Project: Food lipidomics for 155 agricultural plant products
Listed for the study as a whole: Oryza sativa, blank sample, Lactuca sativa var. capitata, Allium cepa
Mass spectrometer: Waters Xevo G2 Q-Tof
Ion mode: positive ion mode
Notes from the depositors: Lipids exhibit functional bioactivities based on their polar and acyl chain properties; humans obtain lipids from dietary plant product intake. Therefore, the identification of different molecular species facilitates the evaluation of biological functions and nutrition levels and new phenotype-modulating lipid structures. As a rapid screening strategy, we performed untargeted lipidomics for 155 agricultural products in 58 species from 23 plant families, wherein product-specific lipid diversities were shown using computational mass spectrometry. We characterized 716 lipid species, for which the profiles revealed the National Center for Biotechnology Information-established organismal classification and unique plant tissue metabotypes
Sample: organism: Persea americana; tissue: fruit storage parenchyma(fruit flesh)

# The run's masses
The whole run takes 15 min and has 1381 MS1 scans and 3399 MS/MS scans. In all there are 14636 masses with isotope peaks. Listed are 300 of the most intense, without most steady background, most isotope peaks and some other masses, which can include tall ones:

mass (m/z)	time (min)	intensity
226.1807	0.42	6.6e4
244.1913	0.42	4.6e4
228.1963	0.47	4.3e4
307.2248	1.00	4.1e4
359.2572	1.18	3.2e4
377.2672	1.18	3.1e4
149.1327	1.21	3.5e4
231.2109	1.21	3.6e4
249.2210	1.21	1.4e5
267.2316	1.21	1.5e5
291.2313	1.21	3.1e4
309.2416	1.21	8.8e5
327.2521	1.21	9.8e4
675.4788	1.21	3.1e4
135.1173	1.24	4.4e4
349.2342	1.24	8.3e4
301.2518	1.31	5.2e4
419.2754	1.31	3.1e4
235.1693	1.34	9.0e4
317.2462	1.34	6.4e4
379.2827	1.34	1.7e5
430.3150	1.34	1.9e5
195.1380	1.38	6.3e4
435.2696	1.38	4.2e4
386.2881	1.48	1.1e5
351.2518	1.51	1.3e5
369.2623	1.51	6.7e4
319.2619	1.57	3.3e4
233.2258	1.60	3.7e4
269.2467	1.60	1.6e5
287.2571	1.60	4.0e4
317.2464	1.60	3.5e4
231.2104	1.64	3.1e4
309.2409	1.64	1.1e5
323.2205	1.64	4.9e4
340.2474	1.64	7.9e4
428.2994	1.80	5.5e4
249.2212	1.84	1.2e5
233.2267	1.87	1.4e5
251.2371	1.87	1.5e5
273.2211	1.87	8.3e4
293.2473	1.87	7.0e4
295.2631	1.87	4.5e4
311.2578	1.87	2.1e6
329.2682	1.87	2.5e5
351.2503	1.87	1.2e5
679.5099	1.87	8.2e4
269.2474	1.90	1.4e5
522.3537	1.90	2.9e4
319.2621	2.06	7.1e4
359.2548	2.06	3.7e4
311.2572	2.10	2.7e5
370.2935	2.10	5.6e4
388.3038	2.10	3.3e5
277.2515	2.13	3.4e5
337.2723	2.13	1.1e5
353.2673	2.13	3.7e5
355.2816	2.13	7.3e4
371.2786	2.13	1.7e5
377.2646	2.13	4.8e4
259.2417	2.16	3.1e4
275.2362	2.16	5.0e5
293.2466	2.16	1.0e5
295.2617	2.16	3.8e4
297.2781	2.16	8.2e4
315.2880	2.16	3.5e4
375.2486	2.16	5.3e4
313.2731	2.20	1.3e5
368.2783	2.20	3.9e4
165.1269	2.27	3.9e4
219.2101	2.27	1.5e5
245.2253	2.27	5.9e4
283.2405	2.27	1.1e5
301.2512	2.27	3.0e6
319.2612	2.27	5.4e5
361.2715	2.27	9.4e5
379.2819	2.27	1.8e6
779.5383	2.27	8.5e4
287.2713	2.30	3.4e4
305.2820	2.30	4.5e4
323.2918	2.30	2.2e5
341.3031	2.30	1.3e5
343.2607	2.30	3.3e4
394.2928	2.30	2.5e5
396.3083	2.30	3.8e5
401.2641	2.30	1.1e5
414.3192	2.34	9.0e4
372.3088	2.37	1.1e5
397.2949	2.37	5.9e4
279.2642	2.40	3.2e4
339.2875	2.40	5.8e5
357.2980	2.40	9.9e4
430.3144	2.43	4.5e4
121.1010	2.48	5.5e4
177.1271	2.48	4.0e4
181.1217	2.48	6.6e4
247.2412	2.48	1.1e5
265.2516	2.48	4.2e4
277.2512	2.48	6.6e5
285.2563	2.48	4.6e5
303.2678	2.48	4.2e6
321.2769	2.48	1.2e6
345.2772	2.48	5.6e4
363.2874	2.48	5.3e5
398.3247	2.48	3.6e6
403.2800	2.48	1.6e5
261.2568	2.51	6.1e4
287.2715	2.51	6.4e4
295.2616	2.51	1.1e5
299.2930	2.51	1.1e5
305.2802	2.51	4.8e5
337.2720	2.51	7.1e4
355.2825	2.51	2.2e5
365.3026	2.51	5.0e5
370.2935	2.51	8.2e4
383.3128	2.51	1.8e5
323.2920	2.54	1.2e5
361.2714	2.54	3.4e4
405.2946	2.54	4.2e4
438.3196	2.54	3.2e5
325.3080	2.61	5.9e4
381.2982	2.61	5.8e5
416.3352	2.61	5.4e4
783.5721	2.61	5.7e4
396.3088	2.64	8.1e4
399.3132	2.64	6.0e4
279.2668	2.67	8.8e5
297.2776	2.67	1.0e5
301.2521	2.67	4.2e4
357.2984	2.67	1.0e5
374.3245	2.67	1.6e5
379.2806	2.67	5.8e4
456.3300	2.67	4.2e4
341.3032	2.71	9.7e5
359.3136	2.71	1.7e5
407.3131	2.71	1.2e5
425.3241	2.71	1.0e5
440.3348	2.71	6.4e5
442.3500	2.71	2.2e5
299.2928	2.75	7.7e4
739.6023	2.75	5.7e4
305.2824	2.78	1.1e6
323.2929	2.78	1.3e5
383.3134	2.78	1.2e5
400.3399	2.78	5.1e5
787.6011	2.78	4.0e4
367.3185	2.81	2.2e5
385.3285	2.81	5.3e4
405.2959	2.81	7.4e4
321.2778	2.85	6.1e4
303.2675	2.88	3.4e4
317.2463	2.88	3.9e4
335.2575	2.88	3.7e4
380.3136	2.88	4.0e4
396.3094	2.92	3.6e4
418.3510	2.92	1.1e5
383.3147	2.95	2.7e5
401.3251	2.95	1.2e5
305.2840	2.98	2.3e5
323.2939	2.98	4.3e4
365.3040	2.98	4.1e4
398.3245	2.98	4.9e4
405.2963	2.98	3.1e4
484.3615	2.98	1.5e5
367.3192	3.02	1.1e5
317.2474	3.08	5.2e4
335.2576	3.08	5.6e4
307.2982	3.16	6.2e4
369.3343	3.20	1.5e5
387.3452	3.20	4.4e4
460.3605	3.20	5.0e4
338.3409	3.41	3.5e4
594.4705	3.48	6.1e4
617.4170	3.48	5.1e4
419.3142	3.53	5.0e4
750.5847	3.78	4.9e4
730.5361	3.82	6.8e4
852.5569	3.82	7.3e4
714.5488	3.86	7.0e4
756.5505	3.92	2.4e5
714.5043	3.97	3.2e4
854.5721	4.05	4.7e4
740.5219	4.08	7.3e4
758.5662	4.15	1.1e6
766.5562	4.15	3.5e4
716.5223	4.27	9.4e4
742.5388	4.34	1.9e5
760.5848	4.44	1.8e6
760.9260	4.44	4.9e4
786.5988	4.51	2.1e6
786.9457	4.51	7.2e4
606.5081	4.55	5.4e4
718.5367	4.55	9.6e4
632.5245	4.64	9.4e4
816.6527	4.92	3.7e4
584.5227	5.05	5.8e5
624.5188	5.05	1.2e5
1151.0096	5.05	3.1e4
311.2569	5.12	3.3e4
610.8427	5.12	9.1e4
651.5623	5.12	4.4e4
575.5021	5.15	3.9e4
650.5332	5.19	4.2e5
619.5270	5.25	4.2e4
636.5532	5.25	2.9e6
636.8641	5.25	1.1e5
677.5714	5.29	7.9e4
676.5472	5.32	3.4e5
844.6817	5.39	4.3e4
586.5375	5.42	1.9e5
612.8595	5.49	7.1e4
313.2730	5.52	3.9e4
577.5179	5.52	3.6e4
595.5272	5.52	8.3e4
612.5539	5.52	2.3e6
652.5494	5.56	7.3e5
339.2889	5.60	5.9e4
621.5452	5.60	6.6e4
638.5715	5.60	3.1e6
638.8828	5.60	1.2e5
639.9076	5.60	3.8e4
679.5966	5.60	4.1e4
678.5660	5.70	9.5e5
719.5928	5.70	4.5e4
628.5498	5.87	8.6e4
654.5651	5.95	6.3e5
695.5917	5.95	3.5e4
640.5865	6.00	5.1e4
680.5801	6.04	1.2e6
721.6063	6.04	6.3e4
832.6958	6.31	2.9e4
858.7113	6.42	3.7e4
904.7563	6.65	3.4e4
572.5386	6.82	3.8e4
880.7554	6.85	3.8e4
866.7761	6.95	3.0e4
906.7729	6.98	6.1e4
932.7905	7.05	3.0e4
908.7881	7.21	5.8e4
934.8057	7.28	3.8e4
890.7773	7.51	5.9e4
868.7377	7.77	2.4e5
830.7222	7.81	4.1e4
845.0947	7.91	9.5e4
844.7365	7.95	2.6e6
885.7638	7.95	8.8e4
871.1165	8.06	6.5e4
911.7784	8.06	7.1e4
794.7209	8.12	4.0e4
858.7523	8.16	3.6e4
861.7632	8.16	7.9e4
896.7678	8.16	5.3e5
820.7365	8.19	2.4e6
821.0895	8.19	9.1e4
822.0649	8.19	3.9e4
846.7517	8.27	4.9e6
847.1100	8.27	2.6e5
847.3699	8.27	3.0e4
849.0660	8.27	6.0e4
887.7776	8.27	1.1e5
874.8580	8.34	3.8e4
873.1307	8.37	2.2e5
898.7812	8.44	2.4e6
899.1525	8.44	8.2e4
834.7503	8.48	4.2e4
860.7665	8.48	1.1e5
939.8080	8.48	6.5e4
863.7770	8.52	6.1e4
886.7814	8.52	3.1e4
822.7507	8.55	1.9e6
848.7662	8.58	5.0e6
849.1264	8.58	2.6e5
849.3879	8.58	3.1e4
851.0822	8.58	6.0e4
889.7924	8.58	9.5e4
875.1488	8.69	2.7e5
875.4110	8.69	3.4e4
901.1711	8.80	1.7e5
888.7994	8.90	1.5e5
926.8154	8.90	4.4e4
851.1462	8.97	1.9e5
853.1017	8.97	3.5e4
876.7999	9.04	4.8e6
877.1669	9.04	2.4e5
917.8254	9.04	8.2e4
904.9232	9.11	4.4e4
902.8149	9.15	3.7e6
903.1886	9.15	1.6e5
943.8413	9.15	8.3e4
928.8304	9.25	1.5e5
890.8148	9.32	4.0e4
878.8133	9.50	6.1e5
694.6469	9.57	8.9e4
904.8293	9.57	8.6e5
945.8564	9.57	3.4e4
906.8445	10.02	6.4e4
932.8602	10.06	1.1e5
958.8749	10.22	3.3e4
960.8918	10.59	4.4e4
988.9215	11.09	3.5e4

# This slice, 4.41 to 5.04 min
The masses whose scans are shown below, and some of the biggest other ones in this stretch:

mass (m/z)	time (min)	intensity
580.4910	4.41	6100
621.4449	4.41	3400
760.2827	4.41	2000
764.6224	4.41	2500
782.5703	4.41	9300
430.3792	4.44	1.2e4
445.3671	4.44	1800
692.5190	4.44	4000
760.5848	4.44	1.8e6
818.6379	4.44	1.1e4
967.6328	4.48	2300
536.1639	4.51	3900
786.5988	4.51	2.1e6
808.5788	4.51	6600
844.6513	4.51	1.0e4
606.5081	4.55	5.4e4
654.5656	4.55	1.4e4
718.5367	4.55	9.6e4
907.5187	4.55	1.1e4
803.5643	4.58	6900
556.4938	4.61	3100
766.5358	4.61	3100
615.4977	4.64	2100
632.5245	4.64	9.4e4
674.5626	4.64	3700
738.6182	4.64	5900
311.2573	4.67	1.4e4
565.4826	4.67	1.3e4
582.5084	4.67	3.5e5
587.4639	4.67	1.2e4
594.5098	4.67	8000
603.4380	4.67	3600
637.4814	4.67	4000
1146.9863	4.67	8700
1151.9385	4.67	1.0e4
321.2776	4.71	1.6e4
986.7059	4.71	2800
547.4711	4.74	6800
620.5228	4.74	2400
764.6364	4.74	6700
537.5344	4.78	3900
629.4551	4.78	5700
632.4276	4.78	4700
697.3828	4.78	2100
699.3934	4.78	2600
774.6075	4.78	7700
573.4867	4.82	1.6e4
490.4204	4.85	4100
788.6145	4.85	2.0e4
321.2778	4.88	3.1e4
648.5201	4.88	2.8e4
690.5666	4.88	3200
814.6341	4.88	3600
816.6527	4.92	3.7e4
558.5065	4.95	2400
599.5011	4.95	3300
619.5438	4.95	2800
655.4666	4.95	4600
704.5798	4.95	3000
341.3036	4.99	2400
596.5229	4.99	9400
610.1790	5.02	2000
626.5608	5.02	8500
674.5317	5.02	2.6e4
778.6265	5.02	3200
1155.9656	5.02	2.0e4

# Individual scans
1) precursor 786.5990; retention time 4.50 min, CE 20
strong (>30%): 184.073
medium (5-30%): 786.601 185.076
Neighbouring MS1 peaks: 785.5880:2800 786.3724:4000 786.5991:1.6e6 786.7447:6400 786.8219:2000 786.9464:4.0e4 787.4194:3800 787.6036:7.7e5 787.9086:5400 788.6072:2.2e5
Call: Lipid: PC 36:2 (C44H84NO8P, [M+H]+). Only the total of carbons and double bonds is known.
Peaks:
  786.601 precursor
  184.073 C5H15NO4P+

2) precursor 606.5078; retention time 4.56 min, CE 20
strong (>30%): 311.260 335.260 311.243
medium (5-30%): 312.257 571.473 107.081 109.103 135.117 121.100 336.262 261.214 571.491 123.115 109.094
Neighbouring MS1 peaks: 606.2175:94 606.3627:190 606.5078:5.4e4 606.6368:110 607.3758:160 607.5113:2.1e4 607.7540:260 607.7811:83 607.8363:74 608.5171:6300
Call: Lipid: DG 16:1_18:3 (C37H64O5, [M+NH4]+).
Peaks:
  571.473 C37H63O4+ (H2O + NH3 lost)
  335.260 C21H35O3+
  311.260 C19H35O3+

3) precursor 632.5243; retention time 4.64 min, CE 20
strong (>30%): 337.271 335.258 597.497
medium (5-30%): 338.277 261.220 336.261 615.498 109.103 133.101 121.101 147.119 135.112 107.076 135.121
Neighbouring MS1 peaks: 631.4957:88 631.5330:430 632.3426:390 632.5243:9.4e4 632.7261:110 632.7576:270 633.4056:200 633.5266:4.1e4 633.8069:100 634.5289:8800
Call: Ion formula C39H70NO5+; adduct and structure open. This scan alone may not settle the call.

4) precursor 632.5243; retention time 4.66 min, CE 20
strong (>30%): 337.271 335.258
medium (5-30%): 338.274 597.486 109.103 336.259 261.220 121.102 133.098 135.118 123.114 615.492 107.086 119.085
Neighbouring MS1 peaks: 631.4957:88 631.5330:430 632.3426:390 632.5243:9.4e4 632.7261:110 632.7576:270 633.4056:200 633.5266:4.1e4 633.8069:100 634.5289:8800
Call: Fragments are those of a diacylglycerol. Mass fits DG 18:2_18:3, C39H66O5, as [M+NH4]+. Double-bond positions are not determined.
Peaks:
  597.486 C39H65O4+ (H2O + NH3 lost)
  335.258 C21H35O3+
  261.220 C18H29O+
  119.085 C9H11+
  107.086 C8H11+

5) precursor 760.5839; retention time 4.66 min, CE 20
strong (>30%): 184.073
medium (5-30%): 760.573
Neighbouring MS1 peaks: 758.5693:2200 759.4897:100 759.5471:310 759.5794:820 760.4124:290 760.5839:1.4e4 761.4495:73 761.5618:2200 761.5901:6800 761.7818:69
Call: C42H83NO8P+; most likely C42H82NO8P as [M+H]+. No structure assigned.
Peaks:
  184.073 C5H15NO4P+

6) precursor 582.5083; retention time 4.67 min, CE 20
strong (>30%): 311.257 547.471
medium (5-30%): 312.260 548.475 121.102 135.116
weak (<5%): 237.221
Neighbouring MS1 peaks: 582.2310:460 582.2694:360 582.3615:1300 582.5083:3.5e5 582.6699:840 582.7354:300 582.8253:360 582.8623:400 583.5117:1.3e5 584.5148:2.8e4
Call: [M+NH4]+ of DG 16:1_16:1, C35H64O5 (rule-based lipid annotation). Chain lengths come from the fragments; sn-positions and double-bond positions are open.
Peaks:
  547.471 C35H63O4+ (H2O + NH3 lost)
  311.257 C19H35O3+
  237.221 C16H29O+

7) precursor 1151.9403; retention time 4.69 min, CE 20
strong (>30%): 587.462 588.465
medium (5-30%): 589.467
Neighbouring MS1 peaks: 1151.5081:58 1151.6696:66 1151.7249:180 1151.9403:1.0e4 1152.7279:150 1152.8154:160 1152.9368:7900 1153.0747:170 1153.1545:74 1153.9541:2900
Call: Appears at about the same time as scan 6, and the two masses fit one molecule, C35H64O5, as [M+NH4]+ there and [2M+Na]+ here. The ion is then C70H128NaO10+.

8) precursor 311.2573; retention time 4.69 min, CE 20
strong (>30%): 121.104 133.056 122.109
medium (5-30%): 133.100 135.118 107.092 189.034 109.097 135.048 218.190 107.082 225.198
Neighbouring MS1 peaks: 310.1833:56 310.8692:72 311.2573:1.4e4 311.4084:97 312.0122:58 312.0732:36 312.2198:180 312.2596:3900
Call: Comes out with scan 6, whose fragments include this mass, so it may be a piece broken off in the ion source. Going by this scan only: Ion formula probably C19H35O3+. Much of the strong signal is not assigned to this ion.

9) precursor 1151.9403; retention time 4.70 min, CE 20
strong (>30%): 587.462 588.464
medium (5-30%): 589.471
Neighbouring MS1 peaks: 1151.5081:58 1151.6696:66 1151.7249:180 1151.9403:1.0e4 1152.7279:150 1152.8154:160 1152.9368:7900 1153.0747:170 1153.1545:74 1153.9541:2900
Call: Elutes with scan 6, and together they fit one molecule, C35H64O5, as [M+NH4]+ there and [2M+Na]+ here. The ion is then C70H128NaO10+.

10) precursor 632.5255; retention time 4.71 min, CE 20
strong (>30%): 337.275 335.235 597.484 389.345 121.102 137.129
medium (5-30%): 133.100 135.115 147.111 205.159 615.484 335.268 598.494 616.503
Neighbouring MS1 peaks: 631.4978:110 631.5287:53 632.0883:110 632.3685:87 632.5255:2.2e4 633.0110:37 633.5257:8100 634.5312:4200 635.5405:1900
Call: Ion formula probably C39H70NO5+. Likely class: Glycerolipids.
Peaks:
  616.503 C39H68O5+•
  598.494 C39H66O4+•
  597.484 C39H65O4+ (H2O + NH3 lost)
  337.275 C21H37O3+
  335.235 C24H31O+
  205.159 C14H21O+
  133.100 C10H13+

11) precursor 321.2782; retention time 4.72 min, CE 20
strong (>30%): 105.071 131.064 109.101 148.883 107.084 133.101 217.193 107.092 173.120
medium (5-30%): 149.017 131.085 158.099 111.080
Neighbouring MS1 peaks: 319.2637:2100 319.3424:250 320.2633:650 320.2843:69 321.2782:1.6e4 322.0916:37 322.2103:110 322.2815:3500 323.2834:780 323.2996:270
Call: Ion formula probably C21H37O2+. This scan alone may not settle the call.

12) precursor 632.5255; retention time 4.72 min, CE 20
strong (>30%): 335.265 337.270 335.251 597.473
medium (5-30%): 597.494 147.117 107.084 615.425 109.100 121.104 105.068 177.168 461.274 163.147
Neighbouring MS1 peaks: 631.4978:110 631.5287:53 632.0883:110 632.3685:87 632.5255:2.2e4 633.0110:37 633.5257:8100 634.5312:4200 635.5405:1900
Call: Ion formula C39H70NO5+; adduct and structure open. This scan alone may not settle the call.

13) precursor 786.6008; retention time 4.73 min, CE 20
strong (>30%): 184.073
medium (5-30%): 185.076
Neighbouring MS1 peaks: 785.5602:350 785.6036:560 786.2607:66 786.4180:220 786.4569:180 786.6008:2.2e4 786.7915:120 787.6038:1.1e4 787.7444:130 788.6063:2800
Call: Ion formula probably C44H85NO8P+.
Peaks:
  184.073 C5H15NO4P+

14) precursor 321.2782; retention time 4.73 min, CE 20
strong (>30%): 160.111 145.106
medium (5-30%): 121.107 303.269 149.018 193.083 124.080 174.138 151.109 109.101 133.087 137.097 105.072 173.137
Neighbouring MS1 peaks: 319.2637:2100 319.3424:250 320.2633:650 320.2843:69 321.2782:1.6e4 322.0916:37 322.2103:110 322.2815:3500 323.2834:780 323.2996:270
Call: Ion formula probably C21H37O2+. Much of the strong signal is not assigned to this ion.

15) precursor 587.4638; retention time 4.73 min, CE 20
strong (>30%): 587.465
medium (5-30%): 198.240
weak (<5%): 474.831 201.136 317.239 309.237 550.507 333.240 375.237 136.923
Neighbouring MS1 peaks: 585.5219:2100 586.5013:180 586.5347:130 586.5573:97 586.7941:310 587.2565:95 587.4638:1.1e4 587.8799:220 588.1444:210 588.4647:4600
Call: Elutes with scan 6, and together they fit one molecule, C35H64O5, as [M+NH4]+ there and [M+Na]+ here. That would make the ion C35H64NaO5+.

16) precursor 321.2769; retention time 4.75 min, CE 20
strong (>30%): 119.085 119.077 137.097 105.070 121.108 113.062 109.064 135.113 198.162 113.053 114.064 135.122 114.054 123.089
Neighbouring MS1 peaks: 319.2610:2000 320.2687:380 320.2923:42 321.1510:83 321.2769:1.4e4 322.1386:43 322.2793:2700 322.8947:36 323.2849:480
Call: Ion formula probably C21H37O2+. This scan alone may not settle the call. Much of the strong signal is not assigned to this ion.

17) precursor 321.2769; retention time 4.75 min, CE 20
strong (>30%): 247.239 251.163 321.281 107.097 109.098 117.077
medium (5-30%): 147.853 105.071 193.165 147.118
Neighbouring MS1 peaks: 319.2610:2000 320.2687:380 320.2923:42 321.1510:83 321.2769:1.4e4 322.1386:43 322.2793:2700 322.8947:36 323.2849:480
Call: Ion formula probably C21H37O2+. This scan alone may not settle the call. Much of the strong signal is not assigned to this ion.

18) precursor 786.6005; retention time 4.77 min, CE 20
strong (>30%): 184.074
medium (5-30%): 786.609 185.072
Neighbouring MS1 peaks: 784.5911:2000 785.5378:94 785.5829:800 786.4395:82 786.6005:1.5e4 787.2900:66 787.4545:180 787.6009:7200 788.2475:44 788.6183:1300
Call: Ion formula probably C44H85NO8P+. Likely class: Glycerophospholipids.
Peaks:
  786.609 precursor
  184.074 C5H15NO4P+

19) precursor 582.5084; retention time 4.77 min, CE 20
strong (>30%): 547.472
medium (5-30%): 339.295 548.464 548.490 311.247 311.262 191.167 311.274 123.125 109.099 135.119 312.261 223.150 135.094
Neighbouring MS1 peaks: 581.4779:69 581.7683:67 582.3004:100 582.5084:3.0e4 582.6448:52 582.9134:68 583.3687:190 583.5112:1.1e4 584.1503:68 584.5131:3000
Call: Ion formula probably C35H68NO5+.
Peaks:
  547.472 C35H63O4+ (H2O + NH3 lost)
  311.274 C23H35+
  311.262 C22H33N+•
  223.150 C17H19+
  191.167 C13H21N+•

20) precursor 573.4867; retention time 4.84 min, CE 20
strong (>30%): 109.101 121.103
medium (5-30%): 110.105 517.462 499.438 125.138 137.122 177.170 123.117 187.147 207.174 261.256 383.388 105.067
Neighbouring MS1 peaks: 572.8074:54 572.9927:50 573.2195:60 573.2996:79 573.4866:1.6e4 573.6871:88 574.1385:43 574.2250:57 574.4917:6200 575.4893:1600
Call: Small ions: 109.101 C8H13+.

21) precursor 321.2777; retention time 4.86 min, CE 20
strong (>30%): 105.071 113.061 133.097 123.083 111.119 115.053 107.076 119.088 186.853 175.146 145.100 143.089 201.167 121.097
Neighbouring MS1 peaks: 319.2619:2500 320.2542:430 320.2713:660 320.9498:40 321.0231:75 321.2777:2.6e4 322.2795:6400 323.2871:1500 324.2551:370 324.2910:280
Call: C21H37O2+; most likely C21H36O2 as [M+H]+. No structure assigned. Much of the strong signal is not assigned to this ion.

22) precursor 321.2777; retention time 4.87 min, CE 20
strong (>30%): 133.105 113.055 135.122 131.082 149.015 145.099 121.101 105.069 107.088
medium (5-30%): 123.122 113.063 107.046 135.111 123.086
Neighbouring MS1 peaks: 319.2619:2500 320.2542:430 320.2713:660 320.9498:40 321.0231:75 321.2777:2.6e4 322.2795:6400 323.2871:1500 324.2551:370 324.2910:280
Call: Ion formula probably C21H37O2+. Much of the strong signal is not assigned to this ion.

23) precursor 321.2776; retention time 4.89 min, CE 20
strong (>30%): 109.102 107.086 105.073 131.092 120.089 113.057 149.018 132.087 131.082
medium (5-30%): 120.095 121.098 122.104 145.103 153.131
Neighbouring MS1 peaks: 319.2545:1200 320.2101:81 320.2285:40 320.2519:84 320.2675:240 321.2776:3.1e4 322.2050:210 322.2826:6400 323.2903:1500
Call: Ion formula probably C21H37O2+. Much of the strong signal is not assigned to this ion.

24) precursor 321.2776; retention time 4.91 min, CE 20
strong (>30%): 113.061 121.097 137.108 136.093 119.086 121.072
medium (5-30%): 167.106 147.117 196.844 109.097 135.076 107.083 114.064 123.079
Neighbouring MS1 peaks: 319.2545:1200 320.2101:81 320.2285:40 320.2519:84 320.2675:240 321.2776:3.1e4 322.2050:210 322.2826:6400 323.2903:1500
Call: Ion formula probably C21H37O2+. Much of the strong signal is not assigned to this ion.

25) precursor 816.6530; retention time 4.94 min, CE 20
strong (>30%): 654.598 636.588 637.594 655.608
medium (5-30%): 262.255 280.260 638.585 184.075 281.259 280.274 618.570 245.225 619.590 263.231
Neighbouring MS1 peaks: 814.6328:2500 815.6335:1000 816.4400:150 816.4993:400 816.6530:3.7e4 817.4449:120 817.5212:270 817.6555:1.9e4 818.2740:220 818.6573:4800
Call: A weak lead: HexCer 40:1;O4, C46H89NO10, [M+H]+.
Peaks:
  654.598 C44H78O3+•
  638.585 C43H76NO2+
  636.588 C44H76O2+•
  618.570 C36H76NO6+
  245.225 C18H29+
  184.075 C12H10NO+

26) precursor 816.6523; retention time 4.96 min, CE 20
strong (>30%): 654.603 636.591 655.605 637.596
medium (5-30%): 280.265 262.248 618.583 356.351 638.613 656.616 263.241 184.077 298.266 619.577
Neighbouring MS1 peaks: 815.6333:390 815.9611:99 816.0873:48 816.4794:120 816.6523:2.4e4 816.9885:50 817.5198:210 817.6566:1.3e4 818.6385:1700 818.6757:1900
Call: A weak lead: HexCer 40:1;O4, C46H89NO10, [M+H]+.
Peaks:
  656.616 C40H82NO5+
  654.603 C40H80NO5+
  636.591 C40H78NO4+
  618.583 C40H76NO3+
  356.351 C22H46NO2+
  280.265 C18H34NO+

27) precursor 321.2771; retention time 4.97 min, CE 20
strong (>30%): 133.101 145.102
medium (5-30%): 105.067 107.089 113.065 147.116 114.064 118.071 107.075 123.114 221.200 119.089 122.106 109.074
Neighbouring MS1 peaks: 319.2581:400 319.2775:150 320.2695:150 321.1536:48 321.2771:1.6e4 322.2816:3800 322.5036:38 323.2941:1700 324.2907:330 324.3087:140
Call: Ion formula probably C21H37O2+. Much of the strong signal is not assigned to this ion.

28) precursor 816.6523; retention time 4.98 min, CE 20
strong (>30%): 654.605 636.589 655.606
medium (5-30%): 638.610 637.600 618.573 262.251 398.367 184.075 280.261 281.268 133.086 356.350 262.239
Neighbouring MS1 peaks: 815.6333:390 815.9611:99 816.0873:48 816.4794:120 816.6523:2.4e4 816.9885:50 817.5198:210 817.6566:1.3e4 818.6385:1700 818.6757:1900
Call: A weak lead: HexCer 40:1;O4, C46H89NO10, [M+H]+.
Peaks:
  655.606 C44H79O3+
  654.605 C40H80NO5+
  638.610 C40H80NO4+
  636.589 C40H78NO4+
  618.573 C44H74O+•
  356.350 C22H46NO2+
  262.251 C18H32N+
  262.239 C14H32NO3+
  184.075 C12H10NO+

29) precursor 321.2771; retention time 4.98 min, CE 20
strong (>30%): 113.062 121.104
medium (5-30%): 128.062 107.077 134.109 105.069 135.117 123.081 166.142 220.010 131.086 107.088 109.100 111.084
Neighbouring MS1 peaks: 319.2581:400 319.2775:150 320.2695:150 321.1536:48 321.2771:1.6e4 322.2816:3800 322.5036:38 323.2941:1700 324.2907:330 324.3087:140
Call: Ion formula probably C21H37O2+. This scan alone may not settle the call. Much of the strong signal is not assigned to this ion.

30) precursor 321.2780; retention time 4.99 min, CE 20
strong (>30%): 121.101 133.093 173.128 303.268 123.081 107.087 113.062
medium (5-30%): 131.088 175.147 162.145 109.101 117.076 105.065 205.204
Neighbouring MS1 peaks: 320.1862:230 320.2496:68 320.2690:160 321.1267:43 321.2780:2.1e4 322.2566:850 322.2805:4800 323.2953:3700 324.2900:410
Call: Tentatively pregnanediol, CC(O)C1CCC2C3CCC4CC(O)CCC4(C)C3CCC12C or a related isomer (C21H36O2, [M+H]+). Much of the strong signal is not assigned to this ion.

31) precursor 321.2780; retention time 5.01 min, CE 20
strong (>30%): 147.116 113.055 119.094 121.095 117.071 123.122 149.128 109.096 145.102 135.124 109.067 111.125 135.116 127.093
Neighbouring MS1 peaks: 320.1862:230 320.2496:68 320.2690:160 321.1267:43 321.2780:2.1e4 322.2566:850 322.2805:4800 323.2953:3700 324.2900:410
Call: Ion formula probably C21H37O2+. Much of the strong signal is not assigned to this ion.

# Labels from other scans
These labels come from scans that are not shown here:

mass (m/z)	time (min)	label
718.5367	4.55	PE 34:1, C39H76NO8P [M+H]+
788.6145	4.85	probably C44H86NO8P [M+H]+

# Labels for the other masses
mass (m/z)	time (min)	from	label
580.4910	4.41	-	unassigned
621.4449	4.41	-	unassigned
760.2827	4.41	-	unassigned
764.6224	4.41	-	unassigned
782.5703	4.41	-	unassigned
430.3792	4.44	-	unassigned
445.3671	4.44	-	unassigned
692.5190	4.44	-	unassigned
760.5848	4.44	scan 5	probably C42H82NO8P [M+H]+
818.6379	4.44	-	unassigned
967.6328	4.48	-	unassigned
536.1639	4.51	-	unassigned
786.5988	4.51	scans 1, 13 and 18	PC 36:2, C44H84NO8P [M+H]+
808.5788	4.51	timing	probably [M+Na]+ of the molecule that gives 786.5988 (PC 36:2)
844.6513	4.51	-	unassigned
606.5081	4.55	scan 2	DG 16:1_18:3, C37H64O5 [M+NH4]+
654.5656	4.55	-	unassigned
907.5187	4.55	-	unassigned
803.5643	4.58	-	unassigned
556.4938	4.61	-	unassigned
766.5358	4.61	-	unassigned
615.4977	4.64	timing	probably [M+H]+ of the molecule that gives 632.5245 (DG 18:2_18:3)
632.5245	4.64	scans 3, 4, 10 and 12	DG 18:2_18:3, C39H66O5 [M+NH4]+
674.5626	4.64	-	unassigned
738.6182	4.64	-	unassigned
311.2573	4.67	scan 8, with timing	C19H35O3+, probably an in-source fragment of the molecule that gives 582.5084 (DG 16:1_16:1)
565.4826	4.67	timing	probably [M+H]+ of the molecule that gives 582.5084 (DG 16:1_16:1)
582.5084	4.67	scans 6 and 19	DG 16:1_16:1, C35H64O5 [M+NH4]+
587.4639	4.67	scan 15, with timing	probably [M+Na]+ of the molecule that gives 582.5084 (DG 16:1_16:1)
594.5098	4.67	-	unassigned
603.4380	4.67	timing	probably [M+K]+ of the molecule that gives 582.5084 (DG 16:1_16:1)
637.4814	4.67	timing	probably [M+Na]+ of the molecule that gives 632.5245 (DG 18:2_18:3)
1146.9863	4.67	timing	probably [2M+NH4]+ of the molecule that gives 582.5084 (DG 16:1_16:1)
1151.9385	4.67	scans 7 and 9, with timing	probably [2M+Na]+ of the molecule that gives 582.5084 (DG 16:1_16:1)
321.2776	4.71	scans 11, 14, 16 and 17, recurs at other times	tentatively C21H37O2+ (perhaps background, or a peak's tail)
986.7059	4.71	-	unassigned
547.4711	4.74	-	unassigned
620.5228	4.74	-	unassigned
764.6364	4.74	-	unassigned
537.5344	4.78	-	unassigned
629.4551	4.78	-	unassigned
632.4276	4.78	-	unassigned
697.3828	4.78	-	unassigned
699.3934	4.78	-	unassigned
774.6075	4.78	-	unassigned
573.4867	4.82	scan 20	unassigned
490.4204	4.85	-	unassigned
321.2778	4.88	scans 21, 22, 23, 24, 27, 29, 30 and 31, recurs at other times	tentatively pregnanediol or an isomer, C21H36O2 [M+H]+ (the spectrum may be mixed) (perhaps background, or a peak's tail)
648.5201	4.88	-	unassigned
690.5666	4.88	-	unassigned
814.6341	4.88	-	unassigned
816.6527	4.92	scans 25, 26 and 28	tentatively HexCer 40:1;O4, C46H89NO10 [M+H]+
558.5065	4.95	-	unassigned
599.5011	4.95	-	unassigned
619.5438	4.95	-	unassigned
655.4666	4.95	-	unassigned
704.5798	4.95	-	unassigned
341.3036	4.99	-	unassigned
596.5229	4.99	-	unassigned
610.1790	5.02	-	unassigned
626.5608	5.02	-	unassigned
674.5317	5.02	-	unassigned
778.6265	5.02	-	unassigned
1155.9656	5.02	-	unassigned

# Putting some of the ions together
- At 4.51 min, 2 masses probably come from one molecule, PC 36:2 (C44H84NO8P): 786.5988 [M+H]+ and 808.5788 [M+Na]+.
- At 4.64 min, 3 masses probably come from one molecule, DG 18:2_18:3 (C39H66O5): 632.5245 [M+NH4]+, 615.4977 [M+H]+ and 637.4814 [M+Na]+.
- At 4.67 min, 7 masses probably come from one molecule, DG 16:1_16:1 (C35H64O5): 582.5084 [M+NH4]+, 565.4826 [M+H]+, 587.4639 [M+Na]+, 603.4380 [M+K]+, 1151.9385 [2M+Na]+, 1146.9863 [2M+NH4]+ and 311.2573 fragment.